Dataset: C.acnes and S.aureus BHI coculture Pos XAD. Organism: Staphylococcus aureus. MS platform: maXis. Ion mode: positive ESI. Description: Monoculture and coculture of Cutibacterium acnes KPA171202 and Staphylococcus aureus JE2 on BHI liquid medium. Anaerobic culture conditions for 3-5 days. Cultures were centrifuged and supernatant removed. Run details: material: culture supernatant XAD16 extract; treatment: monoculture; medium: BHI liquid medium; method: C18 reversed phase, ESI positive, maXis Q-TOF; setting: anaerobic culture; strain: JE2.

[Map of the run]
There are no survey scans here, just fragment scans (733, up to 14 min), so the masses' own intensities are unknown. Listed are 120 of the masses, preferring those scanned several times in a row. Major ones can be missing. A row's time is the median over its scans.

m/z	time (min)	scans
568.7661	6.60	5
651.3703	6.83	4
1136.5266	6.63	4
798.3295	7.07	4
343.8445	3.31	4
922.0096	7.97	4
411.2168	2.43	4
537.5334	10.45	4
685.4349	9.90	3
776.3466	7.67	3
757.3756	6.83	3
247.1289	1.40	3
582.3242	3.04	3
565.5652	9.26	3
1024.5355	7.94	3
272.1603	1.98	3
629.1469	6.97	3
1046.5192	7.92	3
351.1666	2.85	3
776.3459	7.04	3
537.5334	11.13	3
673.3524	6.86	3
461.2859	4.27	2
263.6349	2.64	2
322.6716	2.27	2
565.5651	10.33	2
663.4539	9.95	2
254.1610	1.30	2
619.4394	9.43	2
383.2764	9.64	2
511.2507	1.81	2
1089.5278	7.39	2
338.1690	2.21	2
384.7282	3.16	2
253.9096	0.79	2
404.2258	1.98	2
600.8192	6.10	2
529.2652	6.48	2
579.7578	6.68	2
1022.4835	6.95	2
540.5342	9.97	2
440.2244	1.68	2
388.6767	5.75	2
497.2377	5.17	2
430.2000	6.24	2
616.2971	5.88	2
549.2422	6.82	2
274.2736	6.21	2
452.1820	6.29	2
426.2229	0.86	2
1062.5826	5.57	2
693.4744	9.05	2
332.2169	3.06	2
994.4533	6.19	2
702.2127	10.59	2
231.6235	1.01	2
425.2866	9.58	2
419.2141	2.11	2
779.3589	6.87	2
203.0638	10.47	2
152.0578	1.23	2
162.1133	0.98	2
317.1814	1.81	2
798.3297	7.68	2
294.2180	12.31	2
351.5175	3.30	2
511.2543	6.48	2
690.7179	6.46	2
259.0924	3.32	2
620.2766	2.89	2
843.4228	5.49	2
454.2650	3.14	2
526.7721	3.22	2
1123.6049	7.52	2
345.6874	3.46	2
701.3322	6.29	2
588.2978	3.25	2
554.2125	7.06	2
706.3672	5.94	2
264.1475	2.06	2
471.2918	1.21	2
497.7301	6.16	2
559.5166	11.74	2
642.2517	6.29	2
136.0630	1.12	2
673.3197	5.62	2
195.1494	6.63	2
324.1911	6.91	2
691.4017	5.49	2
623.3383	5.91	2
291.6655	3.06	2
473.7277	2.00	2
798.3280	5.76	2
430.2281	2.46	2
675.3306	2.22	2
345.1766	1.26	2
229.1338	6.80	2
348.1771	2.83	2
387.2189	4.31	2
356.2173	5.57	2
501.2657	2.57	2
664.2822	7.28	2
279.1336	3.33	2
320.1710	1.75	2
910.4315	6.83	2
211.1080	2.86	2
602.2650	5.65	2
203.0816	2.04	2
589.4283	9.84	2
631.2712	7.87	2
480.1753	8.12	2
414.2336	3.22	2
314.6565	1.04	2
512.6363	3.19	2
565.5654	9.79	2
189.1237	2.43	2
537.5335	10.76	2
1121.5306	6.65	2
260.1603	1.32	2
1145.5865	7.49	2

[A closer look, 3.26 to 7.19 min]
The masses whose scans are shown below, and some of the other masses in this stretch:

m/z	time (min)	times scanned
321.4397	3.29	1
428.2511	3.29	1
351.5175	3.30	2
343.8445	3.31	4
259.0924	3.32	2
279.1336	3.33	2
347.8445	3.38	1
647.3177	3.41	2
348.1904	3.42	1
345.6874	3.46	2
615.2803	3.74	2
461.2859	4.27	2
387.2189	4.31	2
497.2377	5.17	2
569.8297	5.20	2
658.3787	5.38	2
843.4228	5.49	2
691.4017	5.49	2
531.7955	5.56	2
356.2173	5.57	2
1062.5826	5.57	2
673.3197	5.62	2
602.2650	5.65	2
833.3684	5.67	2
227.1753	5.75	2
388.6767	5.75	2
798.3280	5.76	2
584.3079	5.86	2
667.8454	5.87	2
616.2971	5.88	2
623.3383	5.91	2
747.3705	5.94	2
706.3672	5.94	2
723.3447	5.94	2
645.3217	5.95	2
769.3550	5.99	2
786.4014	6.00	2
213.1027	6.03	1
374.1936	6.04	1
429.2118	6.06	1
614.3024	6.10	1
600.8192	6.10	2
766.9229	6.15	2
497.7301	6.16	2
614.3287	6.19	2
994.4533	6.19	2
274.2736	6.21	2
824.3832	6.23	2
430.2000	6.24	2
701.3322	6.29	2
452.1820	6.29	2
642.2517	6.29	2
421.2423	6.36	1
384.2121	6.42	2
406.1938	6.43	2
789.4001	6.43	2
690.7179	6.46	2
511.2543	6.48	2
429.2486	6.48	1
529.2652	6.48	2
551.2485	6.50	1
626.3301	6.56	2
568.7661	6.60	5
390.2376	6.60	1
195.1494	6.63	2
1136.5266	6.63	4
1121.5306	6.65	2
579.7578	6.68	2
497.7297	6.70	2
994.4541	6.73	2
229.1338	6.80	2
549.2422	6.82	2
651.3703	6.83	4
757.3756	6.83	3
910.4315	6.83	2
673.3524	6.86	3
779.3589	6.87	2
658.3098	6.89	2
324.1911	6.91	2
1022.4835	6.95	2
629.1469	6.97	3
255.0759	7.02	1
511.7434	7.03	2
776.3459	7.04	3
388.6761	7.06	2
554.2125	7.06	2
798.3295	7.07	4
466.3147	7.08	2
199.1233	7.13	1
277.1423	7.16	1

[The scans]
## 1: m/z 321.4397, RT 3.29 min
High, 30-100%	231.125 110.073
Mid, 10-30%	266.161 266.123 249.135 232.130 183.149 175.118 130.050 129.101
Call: No annotation.

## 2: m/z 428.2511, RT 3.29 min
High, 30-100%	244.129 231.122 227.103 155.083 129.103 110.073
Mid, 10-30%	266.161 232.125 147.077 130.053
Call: Ion formula probably C19H34N5O6+. The call may need more than this one scan.
Fragment ions:
  227.103: C10H15N2O4+
  244.129: C10H18N3O4+
  266.161: C12H20N5O2+

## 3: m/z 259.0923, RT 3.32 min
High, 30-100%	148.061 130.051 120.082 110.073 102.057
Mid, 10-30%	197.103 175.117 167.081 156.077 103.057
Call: Ion formula probably C10H15N2O6+. Class: Carboxylic acids and derivatives.
Fragment ions:
  130.051: C8H6N2+•
  167.081: C8H11N2O2+ loss of C2H4O4

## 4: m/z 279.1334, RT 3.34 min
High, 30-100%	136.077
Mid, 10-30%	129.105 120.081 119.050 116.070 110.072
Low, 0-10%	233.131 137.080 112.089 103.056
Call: C14H19N2O4+; most likely C14H18N2O4 as [M+H]+. No structure assigned. Some main peaks are unassigned, so the spectrum may be mixed.

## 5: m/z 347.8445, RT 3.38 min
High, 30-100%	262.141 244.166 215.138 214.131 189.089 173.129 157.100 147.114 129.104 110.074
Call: No annotation.

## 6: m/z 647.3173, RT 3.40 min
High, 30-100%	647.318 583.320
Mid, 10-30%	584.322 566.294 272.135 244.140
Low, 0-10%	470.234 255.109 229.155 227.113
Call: Ion formula probably C26H47N8O9S+.

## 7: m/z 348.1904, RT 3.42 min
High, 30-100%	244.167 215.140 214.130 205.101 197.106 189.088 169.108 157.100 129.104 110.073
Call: Unknown.

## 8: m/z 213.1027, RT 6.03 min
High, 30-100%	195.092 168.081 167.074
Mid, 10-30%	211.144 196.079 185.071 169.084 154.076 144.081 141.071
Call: Ion formula probably C13H13N2O+. The call may need more than this one scan.

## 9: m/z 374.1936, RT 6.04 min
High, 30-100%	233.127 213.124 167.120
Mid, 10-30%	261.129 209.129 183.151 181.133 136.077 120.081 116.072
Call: By mass alone: 120.081 C8H10N+. Commonly read as 120.081 (phenylalanine immonium), though other structures fit.

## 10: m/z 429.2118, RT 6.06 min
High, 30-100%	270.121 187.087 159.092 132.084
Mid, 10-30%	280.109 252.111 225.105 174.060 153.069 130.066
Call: C22H29N4O5+; most likely C22H28N4O5 as [M+H]+. No structure assigned.
Chance of each structure for C22H28N4O5 [M+H]+:
  CC(C)CC(NC(=O)C(Cc1c[nH]c2ccccc12)NC(=O)C1CCC(=O)N1)C(=O)O (in silico): 0.08
  CCC(C)C(NC(=O)C(Cc1c[nH]c2ccccc12)NC(=O)C1CCC(=O)N1)C(=O)O (in silico): 0.04
  none of these: 0.88
Fragment ions:
  153.069: C12H9+
  159.092: C10H11N2+
  187.087: C11H11N2O+
  252.111: C12H16N2O4+•
  270.121: C15H16N3O2+
  280.109: C18H16O3+•

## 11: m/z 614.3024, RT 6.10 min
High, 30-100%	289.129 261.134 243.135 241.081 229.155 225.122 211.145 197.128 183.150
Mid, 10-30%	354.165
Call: Ion formula probably C27H44N5O11+. A better scan would help confirm this.
Fragment ions:
  197.128: C10H17N2O2+
  225.122: C11H17N2O3+
  229.155: C11H21N2O3+
  241.081: C10H13N2O5+
  243.135: C14H17N3O+•
  289.129: C14H17N4O3+
  354.165: C16H24N3O6+

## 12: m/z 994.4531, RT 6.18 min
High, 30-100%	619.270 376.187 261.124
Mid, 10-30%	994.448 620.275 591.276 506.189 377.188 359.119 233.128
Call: Ion formula probably C47H64N9O15+.
Fragment ions:
  233.128: C13H17N2O2+
  994.448: precursor

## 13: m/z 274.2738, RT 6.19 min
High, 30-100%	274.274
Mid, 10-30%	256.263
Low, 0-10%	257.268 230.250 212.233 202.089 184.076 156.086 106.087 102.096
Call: Ion formula probably C16H36NO2+. A better scan would help confirm this.

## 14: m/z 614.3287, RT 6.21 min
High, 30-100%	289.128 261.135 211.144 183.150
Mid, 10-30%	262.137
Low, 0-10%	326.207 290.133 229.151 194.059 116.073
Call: Ion formula probably C30H44N7O7+.
Fragment ions:
  194.059: C13H8NO+
  211.144: C11H19N2O2+
  261.135: C13H17N4O2+

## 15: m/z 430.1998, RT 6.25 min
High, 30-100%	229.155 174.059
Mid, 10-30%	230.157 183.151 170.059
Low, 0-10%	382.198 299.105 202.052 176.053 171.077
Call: Ion formula probably C19H32N3O6S+. Class: Carboxylic acids and derivatives.
Fragment ions:
  176.053: C10H10NS+
  202.052: C8H12NO3S+
  229.155: C11H21N2O3+
  299.105: C13H19N2O4S+

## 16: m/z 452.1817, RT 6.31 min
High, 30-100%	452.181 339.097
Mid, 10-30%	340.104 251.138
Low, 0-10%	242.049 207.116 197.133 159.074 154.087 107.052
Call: C19H31N3NaO6S+; most likely C19H31N3O6S as [M+Na]+. No structure assigned. Class: Carboxylic acids and derivatives. A better scan would help confirm this.
Fragment ions:
  107.052: C4H11OS+
  159.074: C4H12N2NaO3+
  242.049: C10H12NO4S+
  251.138: C13H19N2O3+
  339.097: C13H20N2NaO5S+
  340.104: C13H21N2NaO5S+•
  452.181: precursor

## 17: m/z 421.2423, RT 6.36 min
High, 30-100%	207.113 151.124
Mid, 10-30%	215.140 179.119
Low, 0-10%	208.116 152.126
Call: C21H33N4O5+; most likely C21H32N4O5 as [M+H]+. No structure assigned. Class: Carboxylic acids and derivatives.
Fragment ions:
  207.113: C11H15N2O2+
  215.140: C13H17N3+•

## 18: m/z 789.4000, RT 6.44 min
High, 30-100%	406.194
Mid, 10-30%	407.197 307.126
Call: Ion formula probably C36H58N6NaO12+.

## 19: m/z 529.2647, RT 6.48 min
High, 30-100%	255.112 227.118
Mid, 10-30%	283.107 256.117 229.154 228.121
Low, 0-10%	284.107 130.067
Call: Ion formula probably C27H37N4O7+. This ion alone may not settle the call.
Fragment ions:
  227.118: C14H15N2O+
  229.154: C11H21N2O3+
  255.112: C15H15N2O2+
  283.107: C16H15N2O3+
  284.107: C20H14NO+

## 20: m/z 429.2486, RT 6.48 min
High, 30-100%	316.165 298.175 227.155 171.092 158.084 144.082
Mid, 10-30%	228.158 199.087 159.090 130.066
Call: Ion formula probably C23H33N4O4+. A better scan would help confirm this.

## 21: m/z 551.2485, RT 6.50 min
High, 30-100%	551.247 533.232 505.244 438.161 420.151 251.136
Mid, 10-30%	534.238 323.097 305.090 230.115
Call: Mass differences fit CH2O2 to 505.244.

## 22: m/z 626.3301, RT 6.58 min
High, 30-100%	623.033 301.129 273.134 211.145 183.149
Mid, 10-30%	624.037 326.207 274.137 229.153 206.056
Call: C31H44N7O7+; most likely C31H43N7O7 as [M+H]+. No structure assigned.
Fragment ions:
  183.149: C10H19N2O+
  206.056: C9H8N3O3+
  211.145: C11H19N2O2+
  229.153: C11H21N2O3+

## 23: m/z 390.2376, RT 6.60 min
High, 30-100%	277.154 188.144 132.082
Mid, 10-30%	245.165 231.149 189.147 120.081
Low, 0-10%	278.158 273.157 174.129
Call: Ion formula probably C21H32N3O4+.
Fragment ions:
  120.081: C8H10N+
  188.144: C13H18N+
  231.149: C14H19N2O+
  245.165: C15H21N2O+
  277.154: C15H21N2O3+

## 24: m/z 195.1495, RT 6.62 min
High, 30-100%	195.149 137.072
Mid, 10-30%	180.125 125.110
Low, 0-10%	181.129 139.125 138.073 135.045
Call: Ion formula C11H19N2O+; adduct and structure open. A better scan would help confirm this.

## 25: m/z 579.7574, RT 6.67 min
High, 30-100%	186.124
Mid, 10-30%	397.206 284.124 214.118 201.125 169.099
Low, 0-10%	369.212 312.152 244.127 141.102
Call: By mass alone: 141.102 C7H13N2O+.

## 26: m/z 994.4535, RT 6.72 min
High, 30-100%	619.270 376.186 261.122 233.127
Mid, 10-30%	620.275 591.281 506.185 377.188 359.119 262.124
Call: Ion formula probably C47H64N9O15+.
Fragment ions:
  233.127: C13H17N2O2+
  261.122: C14H17N2O3+

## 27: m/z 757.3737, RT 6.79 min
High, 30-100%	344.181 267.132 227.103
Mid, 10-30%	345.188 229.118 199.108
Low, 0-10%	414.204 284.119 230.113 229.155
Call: Ion formula probably C37H53N6O11+.
Fragment ions:
  199.108: C9H15N2O3+
  229.155: C11H21N2O3+
  230.113: C9H16N3O4+
  267.132: C13H19N2O4+
  284.119: C7H18N5O7+
  344.181: C15H26N3O6+

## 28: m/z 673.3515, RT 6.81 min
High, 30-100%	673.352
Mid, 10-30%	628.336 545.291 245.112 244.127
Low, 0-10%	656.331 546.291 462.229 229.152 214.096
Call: C31H50N6NaO9+; most likely C31H50N6O9 as [M+Na]+. No structure assigned. A better scan would help confirm this.
Fragment ions:
  229.152: C9H22N2NaO3+
  244.127: C8H19N3NaO4+
  462.229: C20H33N5NaO6+
  673.352: precursor

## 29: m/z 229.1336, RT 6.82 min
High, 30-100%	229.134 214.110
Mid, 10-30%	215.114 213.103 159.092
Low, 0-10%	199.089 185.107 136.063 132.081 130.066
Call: Likely Aureusimine B, CC(C)c1ncc(Cc2ccccc2)[nH]c1=O (C14H16N2O, [M+H]+). Class: Diazines.
Chance of each structure for C14H16N2O [M+H]+:
  Aureusimine B, CC(C)c1ncc(Cc2ccccc2)[nH]c1=O: 0.72
  none of these: 0.28
Fragment ions:
  132.081: C9H10N+ loss of C5H7NO
  185.107: C12H13N2+ loss of C2H4O
  213.103: C13H13N2O+ loss of CH4
  214.110: C13H14N2O+•
  229.134: precursor

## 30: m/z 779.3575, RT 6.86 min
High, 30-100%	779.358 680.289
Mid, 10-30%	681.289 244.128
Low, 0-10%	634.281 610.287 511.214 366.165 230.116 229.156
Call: Ion formula probably C37H52N6NaO11+. This ion alone may not settle the call.
Fragment ions:
  229.156: C14H22NaO+
  244.128: C10H18N3O4+
  634.281: C31H41N5NaO8+
  779.358: precursor

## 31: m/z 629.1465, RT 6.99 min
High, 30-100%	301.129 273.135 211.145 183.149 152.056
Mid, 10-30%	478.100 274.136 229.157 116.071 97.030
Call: Ion formula probably C20H26N10O12P+. A better scan would help confirm this.
Chance of each structure for C20H25N10O12P [M+H]+:
  Nc1nc2c(ncn2C2OC(COP(=O)(O)OC3C(CO)OC(n4cnc5c(=O)[nH]c(N)nc54)C3O)C(O)C2O)c(=O)[nH]1: 0.19
  Nc1nc2c(ncn2C2OC(COP(=O)(O)OCC3OC(n4cnc5c(=O)[nH]c(N)nc54)C(O)C3O)C(O)C2O)c(=O)[nH]1: 0.14
  Nc1nc2c(ncn2C2OC(COP(=O)(O)OC3C(O)C(CO)OC3n3cnc4c(=O)[nH]c(N)nc43)C(O)C2O)c(=O)[nH]1: 0.07
  none of these: 0.60
Fragment ions:
  116.071: C5H10NO2+
  152.056: C5H6N5O+
  183.149: C10H19N2O+

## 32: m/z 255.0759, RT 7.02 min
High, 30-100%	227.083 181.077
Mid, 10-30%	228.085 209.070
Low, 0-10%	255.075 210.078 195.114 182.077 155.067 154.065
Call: Ion formula probably C14H11N2O3+. The call may need more than this one scan.

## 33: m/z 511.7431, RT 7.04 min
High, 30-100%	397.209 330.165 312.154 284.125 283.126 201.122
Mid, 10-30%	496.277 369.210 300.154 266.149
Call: Not annotated.

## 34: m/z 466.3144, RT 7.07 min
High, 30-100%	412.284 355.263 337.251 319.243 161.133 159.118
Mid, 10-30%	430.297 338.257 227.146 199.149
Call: glycohyocholic acid, CC(CCC(=O)NCC(=O)O)C1CCC2C3C(O)C(O)C4CC(O)CCC4(C)C3CCC12C or a close isomer (C26H43NO6, [M+H]+).

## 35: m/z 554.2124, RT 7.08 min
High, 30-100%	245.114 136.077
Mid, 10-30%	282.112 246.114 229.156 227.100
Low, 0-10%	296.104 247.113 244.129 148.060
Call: Ion formula probably C28H32N3O9+. A better scan would help confirm this.
Fragment ions:
  148.060: C5H10NO4+
  229.156: C14H19N3+•
  244.129: C10H18N3O4+
  245.114: C13H15N3O2+•
  246.114: C17H14N2+•
  282.112: C17H16NO3+

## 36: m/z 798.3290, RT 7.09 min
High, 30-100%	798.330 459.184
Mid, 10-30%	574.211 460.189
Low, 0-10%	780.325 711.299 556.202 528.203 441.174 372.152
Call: C35H49N7NaO13+; most likely C35H49N7O13 as [M+Na]+. No structure assigned. Class: Polypeptides. This ion alone may not settle the call.
Fragment ions:
  711.299: C34H43N6O11+
  798.330: precursor

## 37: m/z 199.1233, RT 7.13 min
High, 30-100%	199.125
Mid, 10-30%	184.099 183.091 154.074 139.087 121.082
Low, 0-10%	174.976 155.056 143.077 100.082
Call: No annotation.

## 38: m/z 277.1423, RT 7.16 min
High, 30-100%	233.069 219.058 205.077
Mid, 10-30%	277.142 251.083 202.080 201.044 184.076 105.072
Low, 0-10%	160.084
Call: Ion formula probably C14H22NaO4+. This ion alone may not settle the call. Some main peaks are unassigned, so the spectrum may be mixed.

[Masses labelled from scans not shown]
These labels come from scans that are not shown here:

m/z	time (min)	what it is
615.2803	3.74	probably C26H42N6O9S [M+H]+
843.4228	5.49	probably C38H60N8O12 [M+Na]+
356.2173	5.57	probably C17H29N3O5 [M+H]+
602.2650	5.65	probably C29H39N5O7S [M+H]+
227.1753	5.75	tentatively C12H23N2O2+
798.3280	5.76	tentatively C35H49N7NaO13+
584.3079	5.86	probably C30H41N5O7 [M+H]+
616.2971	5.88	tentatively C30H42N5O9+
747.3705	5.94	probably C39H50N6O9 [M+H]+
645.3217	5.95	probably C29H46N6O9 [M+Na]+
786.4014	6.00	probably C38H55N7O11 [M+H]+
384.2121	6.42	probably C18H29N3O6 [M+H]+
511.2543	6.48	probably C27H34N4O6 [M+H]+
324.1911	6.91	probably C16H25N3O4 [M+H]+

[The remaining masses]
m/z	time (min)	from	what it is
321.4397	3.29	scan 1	unassigned
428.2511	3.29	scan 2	tentatively C19H34N5O6+
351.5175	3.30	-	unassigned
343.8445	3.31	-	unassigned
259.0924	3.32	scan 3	tentatively C10H15N2O6+
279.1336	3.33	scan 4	probably C14H18N2O4 [M+H]+ (the spectrum may be mixed)
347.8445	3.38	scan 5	unassigned
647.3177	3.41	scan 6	tentatively C26H47N8O9S+
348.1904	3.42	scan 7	unassigned
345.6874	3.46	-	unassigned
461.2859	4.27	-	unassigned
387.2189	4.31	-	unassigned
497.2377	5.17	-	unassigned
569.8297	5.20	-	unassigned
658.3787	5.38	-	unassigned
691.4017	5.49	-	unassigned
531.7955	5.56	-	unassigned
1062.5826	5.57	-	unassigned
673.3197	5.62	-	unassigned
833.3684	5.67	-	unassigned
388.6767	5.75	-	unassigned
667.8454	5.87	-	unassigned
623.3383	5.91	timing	probably [M+H]+ of the molecule that gives 645.3217 (C29H46N6O9)
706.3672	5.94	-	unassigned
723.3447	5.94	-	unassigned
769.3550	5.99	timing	probably [M+Na]+ of the molecule that gives 747.3705 (C39H50N6O9)
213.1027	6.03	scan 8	tentatively C13H13N2O+
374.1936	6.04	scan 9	unassigned
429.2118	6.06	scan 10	probably C22H28N4O5 [M+H]+
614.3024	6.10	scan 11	tentatively C27H44N5O11+
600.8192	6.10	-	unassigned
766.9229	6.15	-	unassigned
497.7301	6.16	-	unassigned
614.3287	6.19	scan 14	tentatively C30H44N7O7+
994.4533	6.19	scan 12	tentatively C47H64N9O15+
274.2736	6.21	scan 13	tentatively C16H36NO2+
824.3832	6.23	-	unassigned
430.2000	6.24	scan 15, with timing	probably [M+H]+ of the molecule that gives 452.1820 (C19H31N3O6S)
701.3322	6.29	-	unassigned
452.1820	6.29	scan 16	probably C19H31N3O6S [M+Na]+
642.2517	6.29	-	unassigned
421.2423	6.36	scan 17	probably C21H32N4O5 [M+H]+
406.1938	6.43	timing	probably [M+Na]+ of the molecule that gives 384.2121 (C18H29N3O6)
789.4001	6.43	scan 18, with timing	probably [2M+Na]+ of the molecule that gives 384.2121 (C18H29N3O6)
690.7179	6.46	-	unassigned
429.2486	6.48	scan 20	tentatively C23H33N4O4+
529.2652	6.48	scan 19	tentatively C27H37N4O7+
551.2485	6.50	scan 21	unassigned
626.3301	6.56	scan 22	probably C31H43N7O7 [M+H]+
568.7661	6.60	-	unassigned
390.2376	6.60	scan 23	tentatively C21H32N3O4+
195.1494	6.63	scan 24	probably C11H19N2O+
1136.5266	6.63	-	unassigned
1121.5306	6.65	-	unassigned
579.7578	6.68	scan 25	unassigned
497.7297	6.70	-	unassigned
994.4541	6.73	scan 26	tentatively C47H64N9O15+
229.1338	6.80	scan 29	likely Aureusimine B, C14H16N2O [M+H]+
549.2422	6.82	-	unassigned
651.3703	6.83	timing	probably [M+H]+ of the molecule that gives 673.3524 (C31H50N6O9)
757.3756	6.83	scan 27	tentatively C37H53N6O11+
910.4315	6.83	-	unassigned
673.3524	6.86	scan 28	probably C31H50N6O9 [M+Na]+
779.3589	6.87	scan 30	tentatively C37H52N6NaO11+
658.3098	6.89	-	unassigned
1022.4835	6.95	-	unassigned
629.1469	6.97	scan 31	tentatively C20H26N10O12P+
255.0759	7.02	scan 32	tentatively C14H11N2O3+
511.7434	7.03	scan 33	unassigned
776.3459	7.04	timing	probably [M+H]+ of the molecule that gives 798.3295 (C35H49N7O13)
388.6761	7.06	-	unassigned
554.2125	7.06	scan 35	tentatively C28H32N3O9+
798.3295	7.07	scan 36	probably C35H49N7O13 [M+Na]+
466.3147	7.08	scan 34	likely glycohyocholic acid or an isomer, C26H43NO6 [M+H]+
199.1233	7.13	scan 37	unassigned
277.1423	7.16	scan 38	tentatively C14H22NaO4+ (the spectrum may be mixed)

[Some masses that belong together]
- At 5.94 min, 2 masses probably come from one molecule, C39H50N6O9: 747.3705 [M+H]+ and 769.3550 [M+Na]+.
- At 5.95 min, 2 masses probably come from one molecule, C29H46N6O9: 645.3217 [M+Na]+ and 623.3383 [M+H]+.
- At 6.29 min, 2 masses probably come from one molecule, C19H31N3O6S: 452.1820 [M+Na]+ and 430.2000 [M+H]+.
- At 6.42 min, 3 masses probably come from one molecule, C18H29N3O6: 384.2121 [M+H]+, 406.1938 [M+Na]+ and 789.4001 [2M+Na]+.
- At 6.86 min, 2 masses probably come from one molecule, C31H50N6O9: 673.3524 [M+Na]+ and 651.3703 [M+H]+.
- At 7.07 min, 2 masses probably come from one molecule, C35H49N7O13: 798.3295 [M+Na]+ and 776.3459 [M+H]+.